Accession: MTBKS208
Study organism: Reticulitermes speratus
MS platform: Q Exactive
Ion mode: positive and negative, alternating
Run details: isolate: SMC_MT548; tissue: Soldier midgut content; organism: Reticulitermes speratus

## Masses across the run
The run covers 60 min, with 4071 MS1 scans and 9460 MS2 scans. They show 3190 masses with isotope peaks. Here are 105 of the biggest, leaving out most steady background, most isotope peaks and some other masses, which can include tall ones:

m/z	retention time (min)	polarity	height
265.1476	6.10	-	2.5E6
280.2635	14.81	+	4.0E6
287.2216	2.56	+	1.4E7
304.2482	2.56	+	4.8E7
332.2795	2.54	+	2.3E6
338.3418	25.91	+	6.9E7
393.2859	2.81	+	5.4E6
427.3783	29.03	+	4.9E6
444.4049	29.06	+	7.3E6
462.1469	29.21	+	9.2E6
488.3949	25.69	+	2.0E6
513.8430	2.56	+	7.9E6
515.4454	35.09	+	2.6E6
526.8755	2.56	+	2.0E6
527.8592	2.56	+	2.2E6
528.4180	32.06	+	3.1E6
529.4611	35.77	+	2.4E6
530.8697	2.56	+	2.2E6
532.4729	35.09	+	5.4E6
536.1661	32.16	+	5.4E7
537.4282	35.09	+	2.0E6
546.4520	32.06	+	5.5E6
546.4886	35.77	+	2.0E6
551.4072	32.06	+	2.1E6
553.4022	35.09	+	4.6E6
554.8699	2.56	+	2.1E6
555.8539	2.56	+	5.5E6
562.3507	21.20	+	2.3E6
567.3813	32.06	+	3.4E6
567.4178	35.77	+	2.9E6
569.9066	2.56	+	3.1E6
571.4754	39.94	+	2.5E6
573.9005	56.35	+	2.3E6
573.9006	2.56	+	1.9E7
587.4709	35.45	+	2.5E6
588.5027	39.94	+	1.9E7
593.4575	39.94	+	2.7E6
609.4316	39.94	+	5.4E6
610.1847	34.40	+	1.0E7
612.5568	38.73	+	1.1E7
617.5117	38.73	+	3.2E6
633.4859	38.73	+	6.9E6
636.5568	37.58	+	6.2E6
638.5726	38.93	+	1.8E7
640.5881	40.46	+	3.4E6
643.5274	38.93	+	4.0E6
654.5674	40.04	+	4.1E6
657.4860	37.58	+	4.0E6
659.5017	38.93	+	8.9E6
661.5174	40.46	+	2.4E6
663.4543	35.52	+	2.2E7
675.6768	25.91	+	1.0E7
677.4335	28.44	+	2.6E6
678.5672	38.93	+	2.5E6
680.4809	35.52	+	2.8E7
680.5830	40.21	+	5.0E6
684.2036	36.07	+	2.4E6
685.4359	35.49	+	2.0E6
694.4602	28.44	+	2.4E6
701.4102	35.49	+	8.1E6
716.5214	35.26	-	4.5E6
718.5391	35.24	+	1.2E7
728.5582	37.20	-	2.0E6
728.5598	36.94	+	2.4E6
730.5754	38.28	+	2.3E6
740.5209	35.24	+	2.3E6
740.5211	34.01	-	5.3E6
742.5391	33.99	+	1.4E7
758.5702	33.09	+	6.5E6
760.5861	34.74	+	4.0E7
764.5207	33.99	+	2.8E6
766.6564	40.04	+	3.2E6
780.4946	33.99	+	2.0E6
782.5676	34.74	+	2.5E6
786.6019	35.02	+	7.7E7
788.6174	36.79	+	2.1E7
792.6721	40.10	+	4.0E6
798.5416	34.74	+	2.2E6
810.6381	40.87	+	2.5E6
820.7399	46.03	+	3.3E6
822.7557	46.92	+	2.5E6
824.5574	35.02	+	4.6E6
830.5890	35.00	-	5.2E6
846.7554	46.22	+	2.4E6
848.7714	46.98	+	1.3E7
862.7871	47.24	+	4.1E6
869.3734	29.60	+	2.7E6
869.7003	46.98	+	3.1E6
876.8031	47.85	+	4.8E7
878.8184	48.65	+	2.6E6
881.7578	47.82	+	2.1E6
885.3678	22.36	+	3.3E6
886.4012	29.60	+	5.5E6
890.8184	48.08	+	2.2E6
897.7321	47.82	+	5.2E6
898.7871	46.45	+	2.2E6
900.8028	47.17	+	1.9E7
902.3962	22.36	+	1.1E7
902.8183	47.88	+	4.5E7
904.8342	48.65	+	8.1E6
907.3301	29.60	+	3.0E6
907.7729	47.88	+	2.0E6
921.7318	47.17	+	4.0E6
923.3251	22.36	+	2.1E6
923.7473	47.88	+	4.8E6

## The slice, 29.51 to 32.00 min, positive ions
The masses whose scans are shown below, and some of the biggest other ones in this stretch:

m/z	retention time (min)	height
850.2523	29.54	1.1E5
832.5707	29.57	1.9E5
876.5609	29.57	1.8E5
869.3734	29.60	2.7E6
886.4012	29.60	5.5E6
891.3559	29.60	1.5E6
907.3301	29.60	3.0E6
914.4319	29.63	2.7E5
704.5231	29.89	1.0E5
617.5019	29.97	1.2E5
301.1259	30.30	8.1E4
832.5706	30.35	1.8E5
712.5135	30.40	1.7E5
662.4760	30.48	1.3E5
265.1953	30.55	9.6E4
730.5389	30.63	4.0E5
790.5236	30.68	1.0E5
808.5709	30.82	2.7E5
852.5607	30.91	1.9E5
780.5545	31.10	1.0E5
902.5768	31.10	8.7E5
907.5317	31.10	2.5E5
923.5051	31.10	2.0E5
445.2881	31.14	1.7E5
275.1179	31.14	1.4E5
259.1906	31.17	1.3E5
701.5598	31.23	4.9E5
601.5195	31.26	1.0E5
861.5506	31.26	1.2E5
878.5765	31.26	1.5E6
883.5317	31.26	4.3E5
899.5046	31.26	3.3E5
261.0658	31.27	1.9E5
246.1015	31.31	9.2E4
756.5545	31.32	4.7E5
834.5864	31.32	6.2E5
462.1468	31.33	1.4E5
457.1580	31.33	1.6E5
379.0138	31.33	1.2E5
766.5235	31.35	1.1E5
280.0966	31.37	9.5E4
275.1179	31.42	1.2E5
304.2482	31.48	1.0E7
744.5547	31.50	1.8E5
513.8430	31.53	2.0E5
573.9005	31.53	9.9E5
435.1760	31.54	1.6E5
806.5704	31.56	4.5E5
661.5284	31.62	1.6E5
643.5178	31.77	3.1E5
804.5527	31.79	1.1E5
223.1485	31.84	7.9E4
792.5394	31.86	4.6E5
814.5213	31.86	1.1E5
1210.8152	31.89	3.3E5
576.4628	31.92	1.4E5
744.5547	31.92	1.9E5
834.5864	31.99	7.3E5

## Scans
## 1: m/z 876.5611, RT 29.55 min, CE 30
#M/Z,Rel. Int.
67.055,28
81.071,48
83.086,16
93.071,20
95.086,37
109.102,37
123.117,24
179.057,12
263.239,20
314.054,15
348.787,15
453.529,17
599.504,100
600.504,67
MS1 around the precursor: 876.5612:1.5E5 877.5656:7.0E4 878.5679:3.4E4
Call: Composition C45H83NO13P+; not identified further. Class: Glycerophospholipids. A better scan would help confirm this.
Assigned peaks: 599.504 C39H67O4+ | 179.057 C9H9NO3+• | 123.117 C9H15+ | 109.102 C8H13+ | 95.086 C7H11+ | 93.071 C7H9+ | 83.086 C6H11+ | 81.071 C6H9+ | 67.055 C5H7+

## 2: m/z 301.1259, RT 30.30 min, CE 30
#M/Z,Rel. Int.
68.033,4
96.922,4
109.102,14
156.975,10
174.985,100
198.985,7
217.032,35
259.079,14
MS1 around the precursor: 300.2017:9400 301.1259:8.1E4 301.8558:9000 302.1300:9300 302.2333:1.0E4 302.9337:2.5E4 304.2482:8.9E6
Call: Mass differences fit C3H6 to 259.079. Ranked ion formulas (unconfirmed): C12H22NaO7+, score 0.67; C18H21O2S+, score 0.11. The first would be C12H22O7 as [M+Na]+. Under C12H22NaO7+: peaks explained: 259.079 C9H16NaO7+, 217.032 C6H10NaO7+, 156.975 C3H2NaO6+, 109.102 C8H13+.

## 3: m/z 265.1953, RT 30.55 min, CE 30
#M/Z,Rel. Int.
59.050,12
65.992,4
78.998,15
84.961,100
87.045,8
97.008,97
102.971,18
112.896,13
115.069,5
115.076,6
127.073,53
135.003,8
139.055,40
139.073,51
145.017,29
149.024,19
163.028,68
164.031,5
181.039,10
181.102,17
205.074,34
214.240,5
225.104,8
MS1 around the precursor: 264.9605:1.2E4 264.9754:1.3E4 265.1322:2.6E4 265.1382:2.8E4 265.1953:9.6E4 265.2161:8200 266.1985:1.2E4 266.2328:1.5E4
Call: Unknown.

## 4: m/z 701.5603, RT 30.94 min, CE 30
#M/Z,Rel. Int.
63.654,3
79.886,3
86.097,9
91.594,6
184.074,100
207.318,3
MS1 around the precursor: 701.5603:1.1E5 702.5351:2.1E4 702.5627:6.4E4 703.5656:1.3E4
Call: Probably SM 34:2;O2, C39H77N2O6P, as [M+H]+.
Assigned peaks: 184.074 C5H15NO4P+ | 86.097 C5H12N+

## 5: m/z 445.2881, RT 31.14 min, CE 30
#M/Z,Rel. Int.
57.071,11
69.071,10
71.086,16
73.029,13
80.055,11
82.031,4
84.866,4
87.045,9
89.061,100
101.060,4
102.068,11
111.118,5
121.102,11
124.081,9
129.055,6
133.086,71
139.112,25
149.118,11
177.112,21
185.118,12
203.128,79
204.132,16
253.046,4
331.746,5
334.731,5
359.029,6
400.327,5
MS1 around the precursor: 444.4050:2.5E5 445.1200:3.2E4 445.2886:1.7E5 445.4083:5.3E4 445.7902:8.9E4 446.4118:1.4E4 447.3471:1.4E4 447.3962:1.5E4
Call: Unassigned. The spectrum may be mixed.

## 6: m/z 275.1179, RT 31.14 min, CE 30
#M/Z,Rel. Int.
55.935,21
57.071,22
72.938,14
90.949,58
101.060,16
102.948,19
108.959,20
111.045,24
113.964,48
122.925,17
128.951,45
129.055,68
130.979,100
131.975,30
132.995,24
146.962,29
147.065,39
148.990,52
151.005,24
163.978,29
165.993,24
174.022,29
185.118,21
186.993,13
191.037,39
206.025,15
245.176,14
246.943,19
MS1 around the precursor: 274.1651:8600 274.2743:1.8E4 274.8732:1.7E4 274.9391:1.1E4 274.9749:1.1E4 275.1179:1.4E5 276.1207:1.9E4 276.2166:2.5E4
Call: Probably not a sample metabolite as such: iron adduct ion, FeC11H25NO3+.

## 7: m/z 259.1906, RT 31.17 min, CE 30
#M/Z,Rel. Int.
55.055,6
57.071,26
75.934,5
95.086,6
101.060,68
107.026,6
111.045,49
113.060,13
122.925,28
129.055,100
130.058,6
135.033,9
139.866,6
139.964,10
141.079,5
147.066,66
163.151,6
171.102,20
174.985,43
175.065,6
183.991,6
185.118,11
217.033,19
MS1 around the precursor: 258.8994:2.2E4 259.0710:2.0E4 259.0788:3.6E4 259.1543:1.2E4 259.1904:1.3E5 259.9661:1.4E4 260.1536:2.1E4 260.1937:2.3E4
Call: [M+H]+ of C14H26O4; best candidate, uncertain: dibutyladipate, CCCCOC(=O)CCCCC(=O)OCCCC. Class: Fatty Acyls.
Assigned peaks: 185.118 C10H17O3+ | 171.102 C9H15O3+ | 147.066 C6H11O4+ | 129.055 C6H9O3+ | 113.060 C6H9O2+ | 111.045 C6H7O2+ | 101.060 C5H9O2+ | 95.086 C7H11+ | 57.071 C4H9+ | 55.055 C4H7+
Ranked candidates for C14H26O4 [M+H]+: dibutyladipate, CCCCOC(=O)CCCCC(=O)OCCCC (0.55) | Diisobutyl adipate, CC(C)COC(=O)CCCCC(=O)OCC(C)C (0.19) | other (0.26)

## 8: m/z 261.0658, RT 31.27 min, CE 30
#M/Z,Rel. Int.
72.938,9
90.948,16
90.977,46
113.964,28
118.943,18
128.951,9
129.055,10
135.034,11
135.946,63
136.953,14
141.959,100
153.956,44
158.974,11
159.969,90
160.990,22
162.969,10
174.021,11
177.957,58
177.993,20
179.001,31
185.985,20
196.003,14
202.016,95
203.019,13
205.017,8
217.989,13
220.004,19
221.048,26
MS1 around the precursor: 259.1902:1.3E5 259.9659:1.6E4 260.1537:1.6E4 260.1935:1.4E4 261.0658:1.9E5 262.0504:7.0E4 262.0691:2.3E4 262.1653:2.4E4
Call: Probably not a sample metabolite as such: iron adduct ion, FeC9H19NO4+.

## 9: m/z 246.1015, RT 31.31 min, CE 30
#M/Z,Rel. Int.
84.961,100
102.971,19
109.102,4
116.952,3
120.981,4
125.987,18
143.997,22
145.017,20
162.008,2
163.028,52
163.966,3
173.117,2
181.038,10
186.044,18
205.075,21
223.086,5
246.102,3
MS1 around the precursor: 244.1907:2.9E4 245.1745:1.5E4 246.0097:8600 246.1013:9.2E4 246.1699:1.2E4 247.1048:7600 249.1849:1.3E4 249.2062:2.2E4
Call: Probably not a sample metabolite as such: calcium adduct ion, CaC9H20NO4+.

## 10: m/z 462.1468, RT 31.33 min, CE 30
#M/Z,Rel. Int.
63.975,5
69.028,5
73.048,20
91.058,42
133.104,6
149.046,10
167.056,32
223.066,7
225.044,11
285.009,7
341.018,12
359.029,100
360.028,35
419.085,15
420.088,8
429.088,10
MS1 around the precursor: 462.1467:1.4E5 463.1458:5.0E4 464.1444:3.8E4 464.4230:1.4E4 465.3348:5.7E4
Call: Reads as siloxane background ion.

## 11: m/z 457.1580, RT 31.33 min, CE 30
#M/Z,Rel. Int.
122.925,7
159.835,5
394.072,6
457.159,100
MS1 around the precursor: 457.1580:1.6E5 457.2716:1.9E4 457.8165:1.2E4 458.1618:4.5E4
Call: Tentative composition C21H26N2NaO8+. This ion alone may not settle the call.

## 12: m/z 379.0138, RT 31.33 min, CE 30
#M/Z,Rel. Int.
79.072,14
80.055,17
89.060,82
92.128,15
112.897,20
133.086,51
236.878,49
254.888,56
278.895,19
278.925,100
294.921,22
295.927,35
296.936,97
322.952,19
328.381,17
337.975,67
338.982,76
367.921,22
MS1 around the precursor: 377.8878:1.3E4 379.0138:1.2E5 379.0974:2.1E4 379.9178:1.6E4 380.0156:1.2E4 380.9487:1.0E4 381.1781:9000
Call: Reads as inorganic or metal-containing ion.

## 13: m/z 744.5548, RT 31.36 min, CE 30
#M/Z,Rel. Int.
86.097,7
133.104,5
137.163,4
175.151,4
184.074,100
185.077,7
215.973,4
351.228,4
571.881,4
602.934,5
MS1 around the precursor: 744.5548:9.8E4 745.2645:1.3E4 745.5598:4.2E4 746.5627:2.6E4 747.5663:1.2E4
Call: Tentative composition C41H79NO8P+. Class: Glycerophospholipids. A better scan would help confirm this.
Assigned peaks: 184.074 C5H15NO4P+ | 86.097 C5H12N+

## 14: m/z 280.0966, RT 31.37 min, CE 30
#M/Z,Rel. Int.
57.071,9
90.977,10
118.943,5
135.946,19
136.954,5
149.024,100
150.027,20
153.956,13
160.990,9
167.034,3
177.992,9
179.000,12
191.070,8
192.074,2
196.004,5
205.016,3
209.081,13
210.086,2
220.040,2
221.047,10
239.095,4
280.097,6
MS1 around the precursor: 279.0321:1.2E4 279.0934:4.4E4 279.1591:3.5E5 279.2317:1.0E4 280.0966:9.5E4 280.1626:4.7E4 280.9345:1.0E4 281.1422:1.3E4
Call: Ranked ion formulas (unconfirmed): C17H14NO3+, score 0.37.

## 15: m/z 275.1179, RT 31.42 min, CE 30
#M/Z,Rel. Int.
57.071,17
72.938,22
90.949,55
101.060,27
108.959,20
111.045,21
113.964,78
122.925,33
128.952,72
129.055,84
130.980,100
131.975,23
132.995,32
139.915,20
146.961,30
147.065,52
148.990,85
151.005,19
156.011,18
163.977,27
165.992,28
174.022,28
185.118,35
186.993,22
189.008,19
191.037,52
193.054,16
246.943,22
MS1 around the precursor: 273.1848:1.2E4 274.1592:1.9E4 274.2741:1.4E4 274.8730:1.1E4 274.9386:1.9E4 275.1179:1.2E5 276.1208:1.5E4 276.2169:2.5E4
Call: Probably not a sample metabolite as such: iron adduct ion, FeC11H25NO3+.

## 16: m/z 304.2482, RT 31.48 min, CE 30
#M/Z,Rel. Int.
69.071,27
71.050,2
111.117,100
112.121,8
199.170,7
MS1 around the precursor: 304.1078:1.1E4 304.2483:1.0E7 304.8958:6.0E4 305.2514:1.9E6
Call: [M+NH4]+ of C16H30O4, probably 2,2,4-Trimethyl-1,3-pentadienol diisobutyrate, CC(C)C(=O)OCC(C)(C)C(OC(=O)C(C)C)C(C)C. Class: Carboxylic acids and derivatives.
Assigned peaks: 199.170 C12H23O2+ | 111.117 C8H15+ | 69.071 C5H9+
Ranked candidates for C16H30O4 [M+NH4]+: 2,2,4-Trimethyl-1,3-pentadienol diisobutyrate, CC(C)C(=O)OCC(C)(C)C(OC(=O)C(C)C)C(C)C (0.87) | (3-butanoyloxy-2,2,4-trimethylpentyl) butanoate, CCCC(=O)OCC(C)(C)C(OC(=O)CCC)C(C)C (0.04) | other (0.09)

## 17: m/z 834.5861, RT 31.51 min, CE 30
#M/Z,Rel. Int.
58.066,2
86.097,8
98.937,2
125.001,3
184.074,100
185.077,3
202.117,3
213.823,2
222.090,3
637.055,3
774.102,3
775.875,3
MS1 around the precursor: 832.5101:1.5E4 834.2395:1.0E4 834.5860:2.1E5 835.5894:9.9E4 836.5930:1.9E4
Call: Tentatively the lipid PC 36:2;O3 (C44H84NO11P, [M+H]+).
Assigned peaks: 184.074 C5H15NO4P+ | 86.097 C5H12N+

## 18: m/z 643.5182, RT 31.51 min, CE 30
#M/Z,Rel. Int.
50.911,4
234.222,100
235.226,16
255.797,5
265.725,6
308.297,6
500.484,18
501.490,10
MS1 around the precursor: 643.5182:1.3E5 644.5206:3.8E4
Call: Ranked ion formulas (unconfirmed): C36H72N2O5P+, score 0.33.

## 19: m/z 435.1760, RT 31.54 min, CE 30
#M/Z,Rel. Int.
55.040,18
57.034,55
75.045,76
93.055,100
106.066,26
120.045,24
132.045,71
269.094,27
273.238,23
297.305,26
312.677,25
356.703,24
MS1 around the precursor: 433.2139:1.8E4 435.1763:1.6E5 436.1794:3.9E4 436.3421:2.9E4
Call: Tentative composition C21H27N2O8+.
Assigned peaks: 269.094 C15H13N2O3+ | 132.045 C8H6NO+ | 120.045 C7H6NO+ | 106.066 C7H8N+ | 93.055 C3H9O3+ | 75.045 C3H7O2+ | 57.034 C3H5O+
Ranked candidates for C21H26N2O8 [M+H]+: O=C(Nc1ccc(Cc2ccc(NC(=O)OCC(O)CO)cc2)cc1)OCC(O)CO (in silico) (0.18) | other (0.82)

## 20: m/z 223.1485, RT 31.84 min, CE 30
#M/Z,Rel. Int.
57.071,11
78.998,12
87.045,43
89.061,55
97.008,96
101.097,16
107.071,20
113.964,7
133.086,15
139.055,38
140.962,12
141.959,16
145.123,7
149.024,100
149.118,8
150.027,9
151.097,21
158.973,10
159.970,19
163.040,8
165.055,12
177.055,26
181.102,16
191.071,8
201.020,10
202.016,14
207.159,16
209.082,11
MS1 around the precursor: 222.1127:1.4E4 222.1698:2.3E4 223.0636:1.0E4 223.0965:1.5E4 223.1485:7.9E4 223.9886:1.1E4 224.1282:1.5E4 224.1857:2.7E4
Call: Mass differences fit C3H6 to 181.102.

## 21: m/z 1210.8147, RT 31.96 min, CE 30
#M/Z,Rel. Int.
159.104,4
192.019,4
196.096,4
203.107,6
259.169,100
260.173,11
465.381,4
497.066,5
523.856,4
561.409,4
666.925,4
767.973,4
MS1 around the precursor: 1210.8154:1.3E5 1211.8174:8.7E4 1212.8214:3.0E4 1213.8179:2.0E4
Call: Tentative composition C61H109N11NaO12+.
Assigned peaks: 259.169 C17H23O2+ | 203.107 C13H15O2+

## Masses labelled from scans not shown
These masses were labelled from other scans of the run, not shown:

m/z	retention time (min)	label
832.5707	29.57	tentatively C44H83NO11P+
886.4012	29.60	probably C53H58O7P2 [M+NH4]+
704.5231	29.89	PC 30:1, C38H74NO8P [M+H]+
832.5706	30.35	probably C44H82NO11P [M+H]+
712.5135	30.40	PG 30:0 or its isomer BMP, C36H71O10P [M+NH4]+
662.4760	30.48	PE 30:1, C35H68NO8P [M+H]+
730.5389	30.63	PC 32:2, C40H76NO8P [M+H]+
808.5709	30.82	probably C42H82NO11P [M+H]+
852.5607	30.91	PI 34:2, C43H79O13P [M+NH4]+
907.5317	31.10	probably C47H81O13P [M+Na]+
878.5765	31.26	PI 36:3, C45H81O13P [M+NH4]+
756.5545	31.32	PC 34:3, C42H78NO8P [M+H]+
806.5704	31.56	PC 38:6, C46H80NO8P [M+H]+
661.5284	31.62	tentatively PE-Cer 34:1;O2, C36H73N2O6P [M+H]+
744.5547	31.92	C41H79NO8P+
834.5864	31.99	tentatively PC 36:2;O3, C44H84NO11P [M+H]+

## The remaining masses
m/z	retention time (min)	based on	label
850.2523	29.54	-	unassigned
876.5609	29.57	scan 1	probably C45H83NO13P+
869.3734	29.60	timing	probably [M+H]+ of the molecule that gives 886.4012 (C53H58O7P2)
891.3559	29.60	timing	probably [M+Na]+ of the molecule that gives 886.4012 (C53H58O7P2)
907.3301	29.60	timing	probably [M+K]+ of the molecule that gives 886.4012 (C53H58O7P2)
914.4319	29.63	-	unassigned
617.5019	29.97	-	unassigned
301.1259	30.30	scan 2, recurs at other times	unassigned (perhaps background, or a peak's tail)
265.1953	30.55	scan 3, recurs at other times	unassigned (perhaps background, or a peak's tail)
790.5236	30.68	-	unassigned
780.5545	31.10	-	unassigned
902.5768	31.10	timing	probably [M+NH4]+ of the molecule that gives 907.5317 (C47H81O13P)
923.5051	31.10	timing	probably [M+K]+ of the molecule that gives 907.5317 (C47H81O13P)
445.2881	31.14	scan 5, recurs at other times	unassigned (perhaps background, or a peak's tail)
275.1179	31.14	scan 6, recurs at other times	probably an iron adduct ion (perhaps background, or a peak's tail)
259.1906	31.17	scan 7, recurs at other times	tentatively dibutyladipate, C14H26O4 [M+H]+, usually a lab contaminant (perhaps background, or a peak's tail)
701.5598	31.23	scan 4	likely SM 34:2;O2, C39H77N2O6P [M+H]+
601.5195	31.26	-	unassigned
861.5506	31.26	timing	probably [M+H]+ of the molecule that gives 878.5765 (PI 36:3)
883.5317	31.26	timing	probably [M+Na]+ of the molecule that gives 878.5765 (PI 36:3)
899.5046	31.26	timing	probably [M+K]+ of the molecule that gives 878.5765 (PI 36:3)
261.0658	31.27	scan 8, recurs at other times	probably an iron adduct ion (perhaps background, or a peak's tail)
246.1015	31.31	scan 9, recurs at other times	probably a calcium adduct ion (perhaps background, or a peak's tail)
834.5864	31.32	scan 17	tentatively PC 36:2;O3, C44H84NO11P [M+H]+
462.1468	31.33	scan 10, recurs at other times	probably a siloxane background ion (perhaps background, or a peak's tail)
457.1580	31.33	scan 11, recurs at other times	tentatively C21H26N2NaO8+ (perhaps background, or a peak's tail)
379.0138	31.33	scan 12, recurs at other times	probably an inorganic or metal-containing ion (perhaps background, or a peak's tail)
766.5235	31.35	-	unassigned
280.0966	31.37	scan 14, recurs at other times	unassigned (perhaps background, or a peak's tail)
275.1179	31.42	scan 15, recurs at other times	probably an iron adduct ion (perhaps background, or a peak's tail)
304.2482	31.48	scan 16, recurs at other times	likely 2,2,4-Trimethyl-1,3-pentadienol diisobutyrate, C16H30O4 [M+NH4]+, usually a lab contaminant (perhaps background, or a peak's tail)
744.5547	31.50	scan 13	tentatively C41H79NO8P+
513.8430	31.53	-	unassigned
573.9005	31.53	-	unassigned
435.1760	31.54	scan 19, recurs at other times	tentatively C21H27N2O8+ (perhaps background, or a peak's tail)
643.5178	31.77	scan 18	unassigned
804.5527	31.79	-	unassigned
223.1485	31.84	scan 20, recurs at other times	unassigned (perhaps background, or a peak's tail)
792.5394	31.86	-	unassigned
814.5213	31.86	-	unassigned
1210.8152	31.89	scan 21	tentatively C61H109N11NaO12+
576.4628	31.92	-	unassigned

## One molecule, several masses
- At 29.60 min, 4 masses probably come from one molecule, C53H58O7P2: 886.4012 [M+NH4]+, 869.3734 [M+H]+, 891.3559 [M+Na]+ and 907.3301 [M+K]+.
- At 31.10 min, 3 masses probably come from one molecule, C47H81O13P: 907.5317 [M+Na]+, 902.5768 [M+NH4]+ and 923.5051 [M+K]+.
- At 31.26 min, 4 masses probably come from one molecule, PI 36:3 (C45H81O13P): 878.5765 [M+NH4]+, 861.5506 [M+H]+, 883.5317 [M+Na]+ and 899.5046 [M+K]+.